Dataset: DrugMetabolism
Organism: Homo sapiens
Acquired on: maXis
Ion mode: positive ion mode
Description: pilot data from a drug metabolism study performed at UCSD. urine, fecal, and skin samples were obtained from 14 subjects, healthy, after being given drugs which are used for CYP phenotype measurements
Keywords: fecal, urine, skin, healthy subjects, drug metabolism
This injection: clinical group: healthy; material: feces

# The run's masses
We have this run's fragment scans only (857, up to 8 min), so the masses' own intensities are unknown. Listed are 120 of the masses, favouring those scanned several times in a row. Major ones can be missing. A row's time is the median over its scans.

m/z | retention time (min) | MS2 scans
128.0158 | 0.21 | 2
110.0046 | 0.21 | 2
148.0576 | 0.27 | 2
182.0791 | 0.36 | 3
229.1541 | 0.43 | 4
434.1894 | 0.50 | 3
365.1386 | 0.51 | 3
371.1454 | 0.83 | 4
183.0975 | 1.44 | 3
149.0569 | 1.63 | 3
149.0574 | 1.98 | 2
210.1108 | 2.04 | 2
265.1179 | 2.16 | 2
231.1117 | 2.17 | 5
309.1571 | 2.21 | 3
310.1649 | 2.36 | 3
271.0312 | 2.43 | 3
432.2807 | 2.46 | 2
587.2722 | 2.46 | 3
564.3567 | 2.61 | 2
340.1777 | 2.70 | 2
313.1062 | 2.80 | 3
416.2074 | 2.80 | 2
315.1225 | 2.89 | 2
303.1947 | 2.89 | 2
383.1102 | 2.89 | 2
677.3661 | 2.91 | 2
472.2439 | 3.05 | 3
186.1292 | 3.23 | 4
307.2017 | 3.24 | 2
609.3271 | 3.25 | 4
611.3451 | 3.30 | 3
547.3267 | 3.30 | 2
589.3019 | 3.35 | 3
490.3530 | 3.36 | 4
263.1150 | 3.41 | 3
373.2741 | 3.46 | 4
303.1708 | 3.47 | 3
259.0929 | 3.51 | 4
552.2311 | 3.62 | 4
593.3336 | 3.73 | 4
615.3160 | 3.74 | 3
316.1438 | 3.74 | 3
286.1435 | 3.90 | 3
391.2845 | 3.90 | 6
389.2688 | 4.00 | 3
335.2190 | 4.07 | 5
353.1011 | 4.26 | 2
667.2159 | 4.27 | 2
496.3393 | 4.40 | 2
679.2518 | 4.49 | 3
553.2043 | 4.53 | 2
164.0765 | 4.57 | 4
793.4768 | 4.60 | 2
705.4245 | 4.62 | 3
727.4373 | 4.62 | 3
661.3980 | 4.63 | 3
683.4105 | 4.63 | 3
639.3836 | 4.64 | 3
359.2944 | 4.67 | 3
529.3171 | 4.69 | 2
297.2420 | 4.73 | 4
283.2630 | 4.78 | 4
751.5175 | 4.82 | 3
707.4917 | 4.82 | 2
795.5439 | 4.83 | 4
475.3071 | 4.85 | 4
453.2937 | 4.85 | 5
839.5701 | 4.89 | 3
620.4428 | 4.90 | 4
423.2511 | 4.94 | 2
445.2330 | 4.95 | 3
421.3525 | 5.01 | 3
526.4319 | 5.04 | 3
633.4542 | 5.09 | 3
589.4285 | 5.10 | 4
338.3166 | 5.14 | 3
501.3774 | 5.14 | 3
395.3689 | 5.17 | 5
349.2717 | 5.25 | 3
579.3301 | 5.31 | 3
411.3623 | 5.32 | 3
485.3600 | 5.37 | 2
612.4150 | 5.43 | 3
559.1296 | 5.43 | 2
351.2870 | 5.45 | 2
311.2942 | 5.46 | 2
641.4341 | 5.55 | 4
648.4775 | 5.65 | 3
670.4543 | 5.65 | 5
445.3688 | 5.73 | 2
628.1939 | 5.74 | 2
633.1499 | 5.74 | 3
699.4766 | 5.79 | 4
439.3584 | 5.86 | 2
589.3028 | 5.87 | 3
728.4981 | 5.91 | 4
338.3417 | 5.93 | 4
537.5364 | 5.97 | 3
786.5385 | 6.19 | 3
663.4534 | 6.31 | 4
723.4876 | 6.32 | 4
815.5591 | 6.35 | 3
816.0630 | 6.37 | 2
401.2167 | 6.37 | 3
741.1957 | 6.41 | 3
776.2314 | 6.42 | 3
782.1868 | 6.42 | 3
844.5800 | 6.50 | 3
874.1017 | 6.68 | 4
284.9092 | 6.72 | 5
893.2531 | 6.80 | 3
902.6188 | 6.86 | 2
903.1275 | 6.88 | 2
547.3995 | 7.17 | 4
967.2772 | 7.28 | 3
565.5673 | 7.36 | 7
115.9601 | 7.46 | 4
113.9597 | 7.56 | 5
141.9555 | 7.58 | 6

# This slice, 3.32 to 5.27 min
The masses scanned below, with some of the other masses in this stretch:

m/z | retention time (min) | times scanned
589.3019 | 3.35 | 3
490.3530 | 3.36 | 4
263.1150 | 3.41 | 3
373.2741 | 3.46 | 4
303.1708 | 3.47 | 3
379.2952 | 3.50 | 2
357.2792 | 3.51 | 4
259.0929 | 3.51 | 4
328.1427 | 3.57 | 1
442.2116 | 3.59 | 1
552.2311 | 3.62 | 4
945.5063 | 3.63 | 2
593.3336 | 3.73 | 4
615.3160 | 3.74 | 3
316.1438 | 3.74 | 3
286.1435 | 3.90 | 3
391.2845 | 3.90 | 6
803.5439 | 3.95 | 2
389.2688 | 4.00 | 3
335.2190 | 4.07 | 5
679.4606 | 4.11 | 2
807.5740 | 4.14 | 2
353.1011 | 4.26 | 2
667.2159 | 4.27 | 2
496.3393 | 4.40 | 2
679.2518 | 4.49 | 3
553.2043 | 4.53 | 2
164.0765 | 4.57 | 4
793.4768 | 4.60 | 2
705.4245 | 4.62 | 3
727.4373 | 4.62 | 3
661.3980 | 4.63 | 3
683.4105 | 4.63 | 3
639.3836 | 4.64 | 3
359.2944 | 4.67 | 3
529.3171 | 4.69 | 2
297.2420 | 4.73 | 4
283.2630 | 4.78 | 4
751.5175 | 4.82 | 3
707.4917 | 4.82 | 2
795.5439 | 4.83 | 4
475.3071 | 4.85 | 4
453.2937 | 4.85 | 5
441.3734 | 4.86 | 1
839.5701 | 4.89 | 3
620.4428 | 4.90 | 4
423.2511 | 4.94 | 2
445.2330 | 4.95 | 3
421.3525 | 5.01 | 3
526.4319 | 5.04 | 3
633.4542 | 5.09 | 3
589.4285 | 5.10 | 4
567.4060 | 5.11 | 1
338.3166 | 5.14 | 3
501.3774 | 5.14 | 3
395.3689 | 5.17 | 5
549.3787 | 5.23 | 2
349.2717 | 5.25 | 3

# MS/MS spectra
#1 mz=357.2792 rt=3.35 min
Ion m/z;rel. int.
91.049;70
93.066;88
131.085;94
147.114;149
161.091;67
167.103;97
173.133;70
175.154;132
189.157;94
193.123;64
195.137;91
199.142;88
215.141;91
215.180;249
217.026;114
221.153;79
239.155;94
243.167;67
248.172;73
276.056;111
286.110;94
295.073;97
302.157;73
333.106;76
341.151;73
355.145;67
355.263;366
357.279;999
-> Tentative composition C24H37O2+.

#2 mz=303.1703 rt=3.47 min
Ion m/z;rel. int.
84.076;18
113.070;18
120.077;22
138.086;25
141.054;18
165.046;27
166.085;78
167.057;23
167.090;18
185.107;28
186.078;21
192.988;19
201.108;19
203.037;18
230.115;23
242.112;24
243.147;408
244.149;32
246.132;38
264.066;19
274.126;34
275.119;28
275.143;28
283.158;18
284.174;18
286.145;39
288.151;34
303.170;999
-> Ion C17H23N2O3+, likely [M+H]+ of C17H22N2O3; structure open. Estimated probability 0.80.
Peak assignments: m/z 113.070 C5H9N2O+; m/z 141.054 C7H9O3+; m/z 166.085 C9H12NO2+; m/z 185.107 C12H13N2+; m/z 230.115 C14H16NO2+ (C3H7NO lost); m/z 243.147 C15H19N2O+ (C2H4O2 lost); m/z 286.145 C17H20NO3+ (NH3 lost); m/z 303.170 C17H23N2O3+ (precursor)

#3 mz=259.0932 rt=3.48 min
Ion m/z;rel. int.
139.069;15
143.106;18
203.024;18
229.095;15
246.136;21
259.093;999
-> Tentative composition C13H16NaO4+. A better scan would help confirm this.

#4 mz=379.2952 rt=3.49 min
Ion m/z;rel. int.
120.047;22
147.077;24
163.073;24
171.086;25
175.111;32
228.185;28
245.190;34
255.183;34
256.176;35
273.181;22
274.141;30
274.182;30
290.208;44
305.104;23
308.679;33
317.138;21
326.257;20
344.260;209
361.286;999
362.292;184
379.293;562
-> Ion C22H39N2O3+, likely [M+H]+ of C22H38N2O3; structure open. Estimated probability 0.83.
Peak assignments: m/z 290.208 C18H28NO2+ (C4H11NO lost); m/z 344.260 C22H34NO2+ (H2O + NH3 lost); m/z 361.286 C22H37N2O2+ (H2O lost); m/z 379.293 C22H39N2O3+ (precursor)

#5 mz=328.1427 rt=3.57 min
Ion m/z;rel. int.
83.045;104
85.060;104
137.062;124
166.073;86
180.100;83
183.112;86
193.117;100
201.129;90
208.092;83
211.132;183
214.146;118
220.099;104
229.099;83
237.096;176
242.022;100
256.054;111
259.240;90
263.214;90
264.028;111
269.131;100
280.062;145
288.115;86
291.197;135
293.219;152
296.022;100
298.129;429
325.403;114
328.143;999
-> Precursor loses CH2O to 298.129. No formula scored well. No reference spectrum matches.

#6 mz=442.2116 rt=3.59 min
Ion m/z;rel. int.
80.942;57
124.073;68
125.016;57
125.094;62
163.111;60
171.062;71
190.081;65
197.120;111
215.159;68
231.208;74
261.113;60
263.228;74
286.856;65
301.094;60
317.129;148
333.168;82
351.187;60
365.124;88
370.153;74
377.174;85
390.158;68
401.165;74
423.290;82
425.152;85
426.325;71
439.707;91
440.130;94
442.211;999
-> Tentative composition C25H29N3NaO3+. Another ion of the same compound would help confirm this. Estimated probability 0.81.
Peak assignments: m/z 125.094 C6H14NaO+; m/z 163.111 C11H15O+; m/z 190.081 C9H13NNaO2+; m/z 351.187 C25H23N2+; m/z 442.211 C25H29N3NaO3+ (precursor)

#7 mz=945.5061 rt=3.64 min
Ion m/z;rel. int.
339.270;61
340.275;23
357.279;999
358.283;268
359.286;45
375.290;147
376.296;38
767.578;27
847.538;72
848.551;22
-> The ion is C48H81O14S2+. Estimated probability 0.99. Likely class: Steroids and steroid derivatives.
Peak assignments: m/z 847.538 C48H79O10S+ (H2O4S lost)
Chance of each structure for C24H40O7S [2M+H]+: Ursodeoxycholic acid 3-sulfate, CC(CCC(=O)O)C1CCC2C3C(O)CC4CC(OS(=O)(=O)O)CCC4(C)C3CCC12C, p=0.13; CC(CCC(=O)O)C1CCC2C3CCC4CC(OS(=O)(=O)O)CCC4(C)C3CC(O)C12C, p=0.12; deoxycholic acid 12-sulfate, CC(CCC(=O)O)C1CCC2C3CCC4CC(O)CCC4(C)C3CC(OS(=O)(=O)O)C12C, p=0.06; Chenodeoxycholic acid sulfate, CC(CCC(=O)O)C1CCC2C3C(OS(=O)(=O)O)CC4CC(O)CCC4(C)C3CCC12C, p=0.04; none of these, p=0.65

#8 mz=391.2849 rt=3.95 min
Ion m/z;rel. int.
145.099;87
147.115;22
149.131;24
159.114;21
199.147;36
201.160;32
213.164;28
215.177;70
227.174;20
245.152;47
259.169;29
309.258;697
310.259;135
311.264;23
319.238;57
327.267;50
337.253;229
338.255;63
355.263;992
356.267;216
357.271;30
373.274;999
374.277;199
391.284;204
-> [M+H]+ of 12-Ketolithocholic acid (C24H38O4); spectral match. C12CC(=O)C3(C)C(C(C)CCC(=O)O)CCC3C1CCC1CC(O)CCC12C. Class: Lipids and lipid-like molecules > Steroids and steroid derivatives.
Peak assignments: m/z 149.131 C11H17+; m/z 199.147 C15H19+; m/z 213.164 C16H21+; m/z 215.177 C16H23+; m/z 245.152 C16H21O2+; m/z 259.169 C17H23O2+; m/z 309.258 C23H33+; m/z 319.238 C24H31+; m/z 327.267 C23H35O+ (CH2O2 + H2O lost); m/z 337.253 C24H33O+ (3 H2O lost); m/z 355.263 C24H35O2+ (2 H2O lost); m/z 373.274 C24H37O3+ (H2O lost); m/z 391.284 C24H39O4+ (precursor)

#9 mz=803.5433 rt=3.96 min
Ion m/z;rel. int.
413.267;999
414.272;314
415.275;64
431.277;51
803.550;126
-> Comes out with scan 8, and the two masses fit one molecule, C24H38O4, as [M+H]+ there and [2M+Na]+ here. That would make the ion C48H76NaO8+.

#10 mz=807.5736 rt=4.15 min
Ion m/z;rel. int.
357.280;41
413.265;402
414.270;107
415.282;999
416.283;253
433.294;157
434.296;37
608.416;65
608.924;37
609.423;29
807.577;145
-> The ion is C48H80NaO8+. Estimated probability 1.00. Likely class: Steroids and steroid derivatives.
Peak assignments: m/z 357.280 C24H37O2+; m/z 807.577 C48H80NaO8+ (precursor)

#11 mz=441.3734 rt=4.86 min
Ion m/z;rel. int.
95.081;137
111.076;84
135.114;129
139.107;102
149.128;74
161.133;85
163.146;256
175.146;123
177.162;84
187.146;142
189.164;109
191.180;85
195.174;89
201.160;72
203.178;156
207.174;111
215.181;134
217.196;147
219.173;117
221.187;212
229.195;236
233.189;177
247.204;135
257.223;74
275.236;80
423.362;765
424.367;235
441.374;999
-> [M+H]+ of C30H48O2; best candidate, uncertain: Soyaspongenol C, CC1(C)C=CC2(C)CCC3(C)C(=CCC4C5(C)CCC(O)C(C)(CO)C5CCC43C)C2C1. Estimated probability 0.54.
Peak assignments: m/z 161.133 C12H17+; m/z 175.146 C13H19+; m/z 177.162 C13H21+; m/z 187.146 C14H19+; m/z 189.164 C14H21+; m/z 191.180 C14H23+; m/z 195.174 C13H23O+; m/z 203.178 C15H23+; m/z 207.174 C14H23O+; m/z 215.181 C16H23+; m/z 217.196 C16H25+; m/z 219.173 C15H23O+; m/z 221.187 C15H25O+; m/z 229.195 C17H25+; m/z 233.189 C16H25O+; m/z 247.204 C17H27O+; m/z 257.223 C19H29+; m/z 275.236 C19H31O+; m/z 423.362 C30H47O+ (H2O lost); m/z 441.374 C30H49O2+ (precursor)
Chance of each structure: Soyaspongenol C, CC1(C)C=CC2(C)CCC3(C)C(=CCC4C5(C)CCC(O)C(C)(CO)C5CCC43C)C2C1 as [M+H]+, p=0.54; Canophyllal, CC1C(=O)CCC2C1(C)CCC1C2(C)CCC2(C)C3CC(C)(C)CCC3(C=O)CCC12C as [M+H]+, p=0.10; allobetulone, CC1(C)CCC23CCC4(C)C(CCC5C6(C)CCC(=O)C(C)(C)C6CCC54C)C2C1OC3 as [M+H]+, p=0.09; CC1(C)CCC23CCC4(C)C(CCC5C6(C)CC(=O)CC(C)(C)C6CCC54C)C2C1OC3 as [M+H]+, p=0.08; soyasapogenol B, CC1(C)CC(O)C2(C)CCC3(C)C(=CCC4C5(C)CCC(O)C(C)(CO)C5CCC43C)C2C1 as [M+H-H2O]+, p=0.05; none of these, p=0.14

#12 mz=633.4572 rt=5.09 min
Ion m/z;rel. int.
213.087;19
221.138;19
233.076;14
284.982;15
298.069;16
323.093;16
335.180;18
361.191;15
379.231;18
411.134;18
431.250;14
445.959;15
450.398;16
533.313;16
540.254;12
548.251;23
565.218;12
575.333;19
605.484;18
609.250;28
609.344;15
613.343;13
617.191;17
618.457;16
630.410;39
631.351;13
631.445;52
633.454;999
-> Tentative composition C32H66NaO10+. Another ion of the same compound would help confirm this.

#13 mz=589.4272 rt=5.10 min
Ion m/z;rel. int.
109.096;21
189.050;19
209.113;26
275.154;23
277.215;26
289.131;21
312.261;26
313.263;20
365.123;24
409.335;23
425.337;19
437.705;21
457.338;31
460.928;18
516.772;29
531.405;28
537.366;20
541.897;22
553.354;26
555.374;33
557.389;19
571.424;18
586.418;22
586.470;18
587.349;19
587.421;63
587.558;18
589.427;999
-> Tentative composition C30H62NaO9+. Another ion of the same compound would help confirm this.

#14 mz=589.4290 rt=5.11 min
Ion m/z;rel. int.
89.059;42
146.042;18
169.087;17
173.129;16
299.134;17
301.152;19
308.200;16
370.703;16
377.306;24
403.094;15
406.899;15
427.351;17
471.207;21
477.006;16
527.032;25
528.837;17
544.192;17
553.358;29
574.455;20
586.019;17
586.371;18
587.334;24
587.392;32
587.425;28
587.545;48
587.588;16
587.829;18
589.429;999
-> Tentative composition C30H62NaO9+. Another ion of the same compound would help confirm this.

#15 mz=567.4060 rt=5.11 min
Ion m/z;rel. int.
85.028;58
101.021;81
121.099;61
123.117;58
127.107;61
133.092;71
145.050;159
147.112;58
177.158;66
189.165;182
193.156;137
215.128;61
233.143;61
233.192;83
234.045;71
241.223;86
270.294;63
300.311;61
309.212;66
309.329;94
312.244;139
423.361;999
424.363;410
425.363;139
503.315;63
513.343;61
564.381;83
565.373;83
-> Tentative composition C36H55O5+. A better scan would help confirm this. Estimated probability 0.82.
Peak assignments: m/z 85.028 C4H5O2+; m/z 121.099 C9H13+; m/z 123.117 C9H15+; m/z 145.050 C6H9O4+; m/z 193.156 C13H21O+; m/z 215.128 C11H19O4+; m/z 423.361 C30H47O+

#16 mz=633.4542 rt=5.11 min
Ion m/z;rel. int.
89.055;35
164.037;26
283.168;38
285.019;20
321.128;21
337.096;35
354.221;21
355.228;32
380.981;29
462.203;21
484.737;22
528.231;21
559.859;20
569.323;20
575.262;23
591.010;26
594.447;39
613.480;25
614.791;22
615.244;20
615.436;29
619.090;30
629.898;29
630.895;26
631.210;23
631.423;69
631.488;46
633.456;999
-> Tentative composition C32H66NaO10+. Another ion of the same compound would help confirm this.

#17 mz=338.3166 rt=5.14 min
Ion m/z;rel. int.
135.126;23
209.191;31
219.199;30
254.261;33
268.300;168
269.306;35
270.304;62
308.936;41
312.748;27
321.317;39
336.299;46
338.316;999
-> Ranked ion formulas (unconfirmed): C20H40N3O+, score 0.60. Top candidate: [M+H]+ of C20H39N3O. If C20H40N3O+: fragment formulas: 268.300 C18H38N+, 209.191 C14H25O+. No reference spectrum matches.

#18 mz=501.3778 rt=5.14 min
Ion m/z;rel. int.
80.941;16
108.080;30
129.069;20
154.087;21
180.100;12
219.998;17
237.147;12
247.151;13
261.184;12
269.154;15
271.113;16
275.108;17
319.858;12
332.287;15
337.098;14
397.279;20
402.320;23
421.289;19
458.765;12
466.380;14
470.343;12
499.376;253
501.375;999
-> Tentative composition C26H54NaO7+. Another ion of the same compound would help confirm this.

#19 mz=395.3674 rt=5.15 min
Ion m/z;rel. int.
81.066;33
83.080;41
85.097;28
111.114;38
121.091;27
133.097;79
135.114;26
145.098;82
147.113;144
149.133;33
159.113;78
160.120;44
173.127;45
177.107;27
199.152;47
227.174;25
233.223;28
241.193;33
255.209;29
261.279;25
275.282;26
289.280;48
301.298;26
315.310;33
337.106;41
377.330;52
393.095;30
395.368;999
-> Tentative composition C29H47+.

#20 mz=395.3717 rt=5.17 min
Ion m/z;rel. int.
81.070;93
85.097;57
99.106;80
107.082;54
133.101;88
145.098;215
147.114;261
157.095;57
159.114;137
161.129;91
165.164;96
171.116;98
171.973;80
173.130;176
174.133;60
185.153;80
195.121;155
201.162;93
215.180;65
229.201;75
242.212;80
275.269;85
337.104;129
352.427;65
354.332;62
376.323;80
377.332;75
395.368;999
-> Low-mass fragments fit 165.164 C12H21+, 81.070 C6H9+. No formula scored well. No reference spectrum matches.

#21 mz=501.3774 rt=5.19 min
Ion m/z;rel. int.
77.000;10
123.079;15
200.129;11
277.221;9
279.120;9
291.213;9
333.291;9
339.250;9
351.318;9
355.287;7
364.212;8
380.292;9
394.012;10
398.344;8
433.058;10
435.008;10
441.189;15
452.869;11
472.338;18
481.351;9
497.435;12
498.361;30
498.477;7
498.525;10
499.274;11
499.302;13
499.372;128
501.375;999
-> Tentative composition C26H54NaO7+. Another ion of the same compound would help confirm this.

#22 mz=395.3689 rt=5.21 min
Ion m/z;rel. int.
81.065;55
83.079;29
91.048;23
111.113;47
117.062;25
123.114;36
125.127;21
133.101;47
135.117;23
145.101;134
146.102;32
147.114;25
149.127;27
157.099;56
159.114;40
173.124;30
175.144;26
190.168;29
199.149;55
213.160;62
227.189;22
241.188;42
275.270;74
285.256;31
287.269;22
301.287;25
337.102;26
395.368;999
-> Tentative composition C29H47+. A better scan would help confirm this.

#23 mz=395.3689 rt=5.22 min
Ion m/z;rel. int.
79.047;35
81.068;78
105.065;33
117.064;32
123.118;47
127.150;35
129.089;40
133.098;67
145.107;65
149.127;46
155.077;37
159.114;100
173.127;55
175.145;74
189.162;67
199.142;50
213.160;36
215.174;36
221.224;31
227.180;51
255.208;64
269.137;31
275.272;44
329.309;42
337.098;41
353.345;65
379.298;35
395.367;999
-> Tentative composition C29H47+. A better scan would help confirm this.

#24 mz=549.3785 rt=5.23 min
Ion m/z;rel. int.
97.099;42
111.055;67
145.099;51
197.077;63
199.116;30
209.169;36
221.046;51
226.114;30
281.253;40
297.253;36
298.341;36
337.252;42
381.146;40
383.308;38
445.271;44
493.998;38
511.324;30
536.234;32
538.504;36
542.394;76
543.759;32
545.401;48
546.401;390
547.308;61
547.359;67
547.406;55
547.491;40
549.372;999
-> Tentative composition C32H53O7+. A better scan would help confirm this.

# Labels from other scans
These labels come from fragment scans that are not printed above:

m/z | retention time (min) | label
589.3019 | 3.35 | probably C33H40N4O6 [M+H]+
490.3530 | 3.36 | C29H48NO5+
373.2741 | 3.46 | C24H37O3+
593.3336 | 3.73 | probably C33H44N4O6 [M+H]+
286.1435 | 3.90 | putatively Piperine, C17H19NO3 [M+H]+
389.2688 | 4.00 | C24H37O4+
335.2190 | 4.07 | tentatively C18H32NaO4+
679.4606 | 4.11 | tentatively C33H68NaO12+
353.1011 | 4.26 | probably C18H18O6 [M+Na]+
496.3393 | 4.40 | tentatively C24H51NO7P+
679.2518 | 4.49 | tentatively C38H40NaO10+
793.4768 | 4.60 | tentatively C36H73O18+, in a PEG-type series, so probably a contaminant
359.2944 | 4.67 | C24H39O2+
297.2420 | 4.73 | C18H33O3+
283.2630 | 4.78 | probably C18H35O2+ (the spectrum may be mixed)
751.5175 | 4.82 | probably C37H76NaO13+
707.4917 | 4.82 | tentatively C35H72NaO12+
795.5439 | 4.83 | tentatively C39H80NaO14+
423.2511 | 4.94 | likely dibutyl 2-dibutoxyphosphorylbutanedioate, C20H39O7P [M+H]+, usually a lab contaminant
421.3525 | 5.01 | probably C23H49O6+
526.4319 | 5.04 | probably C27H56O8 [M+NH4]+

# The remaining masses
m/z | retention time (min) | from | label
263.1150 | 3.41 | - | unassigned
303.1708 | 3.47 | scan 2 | probably C17H22N2O3 [M+H]+
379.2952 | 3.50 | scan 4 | probably C22H38N2O3 [M+H]+
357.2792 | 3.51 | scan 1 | tentatively C24H37O2+
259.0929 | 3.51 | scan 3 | tentatively C13H16NaO4+
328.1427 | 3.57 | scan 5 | unassigned
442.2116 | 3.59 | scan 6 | tentatively C25H29N3NaO3+
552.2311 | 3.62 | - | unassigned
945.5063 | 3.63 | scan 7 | C48H81O14S2+
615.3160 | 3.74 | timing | probably [M+Na]+ of the molecule that gives 593.3336 (C33H44N4O6)
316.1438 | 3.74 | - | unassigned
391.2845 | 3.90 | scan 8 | putatively 12-Ketolithocholic acid, C24H38O4 [M+H]+
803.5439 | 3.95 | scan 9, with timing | probably [2M+Na]+ of the molecule that gives 391.2845 (putatively 12-Ketolithocholic acid)
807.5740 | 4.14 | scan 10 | C48H80NaO8+
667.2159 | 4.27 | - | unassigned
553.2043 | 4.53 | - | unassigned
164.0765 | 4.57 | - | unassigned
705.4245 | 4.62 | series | probably an ethoxylated polymer, in a series with steps of C2H4O
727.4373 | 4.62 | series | probably an ethoxylated polymer, in a series with steps of C2H4O
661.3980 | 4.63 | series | probably an ethoxylated polymer, in a series with steps of C2H4O
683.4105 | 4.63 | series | probably an ethoxylated polymer, in a series with steps of C2H4O
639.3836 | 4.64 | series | probably an ethoxylated polymer, in a series with steps of C2H4O
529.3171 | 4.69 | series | probably an ethoxylated polymer, in a series with steps of C2H4O
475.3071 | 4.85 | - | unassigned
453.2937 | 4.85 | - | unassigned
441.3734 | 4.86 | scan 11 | tentatively Soyaspongenol C, C30H48O2 [M+H]+
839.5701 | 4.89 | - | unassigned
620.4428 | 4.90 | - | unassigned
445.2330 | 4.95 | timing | probably [M+Na]+ of the molecule that gives 423.2511 (likely dibutyl 2-dibutoxyphosphorylbutanedioate), usually a lab contaminant
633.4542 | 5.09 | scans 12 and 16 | tentatively C32H66NaO10+, in a PEG-type series, so probably a contaminant
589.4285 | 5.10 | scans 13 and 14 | tentatively C30H62NaO9+, in a PEG-type series, so probably a contaminant
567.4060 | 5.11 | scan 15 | tentatively C36H55O5+
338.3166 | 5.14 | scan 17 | unassigned
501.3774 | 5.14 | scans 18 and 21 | tentatively C26H54NaO7+, in a PEG-type series, so probably a contaminant
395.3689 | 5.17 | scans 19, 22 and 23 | tentatively C29H47+
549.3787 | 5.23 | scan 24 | tentatively C32H53O7+
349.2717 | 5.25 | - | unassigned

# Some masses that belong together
- At 3.73 min, 2 masses probably come from one molecule, C33H44N4O6: 593.3336 [M+H]+ and 615.3160 [M+Na]+.
- At 3.90 min, 2 masses probably come from one molecule, putatively 12-Ketolithocholic acid (C24H38O4): 391.2845 [M+H]+ and 803.5439 [2M+Na]+.
- At 4.94 min, 2 masses probably come from one molecule, likely dibutyl 2-dibutoxyphosphorylbutanedioate (C20H39O7P), usually a lab contaminant: 423.2511 [M+H]+ and 445.2330 [M+Na]+.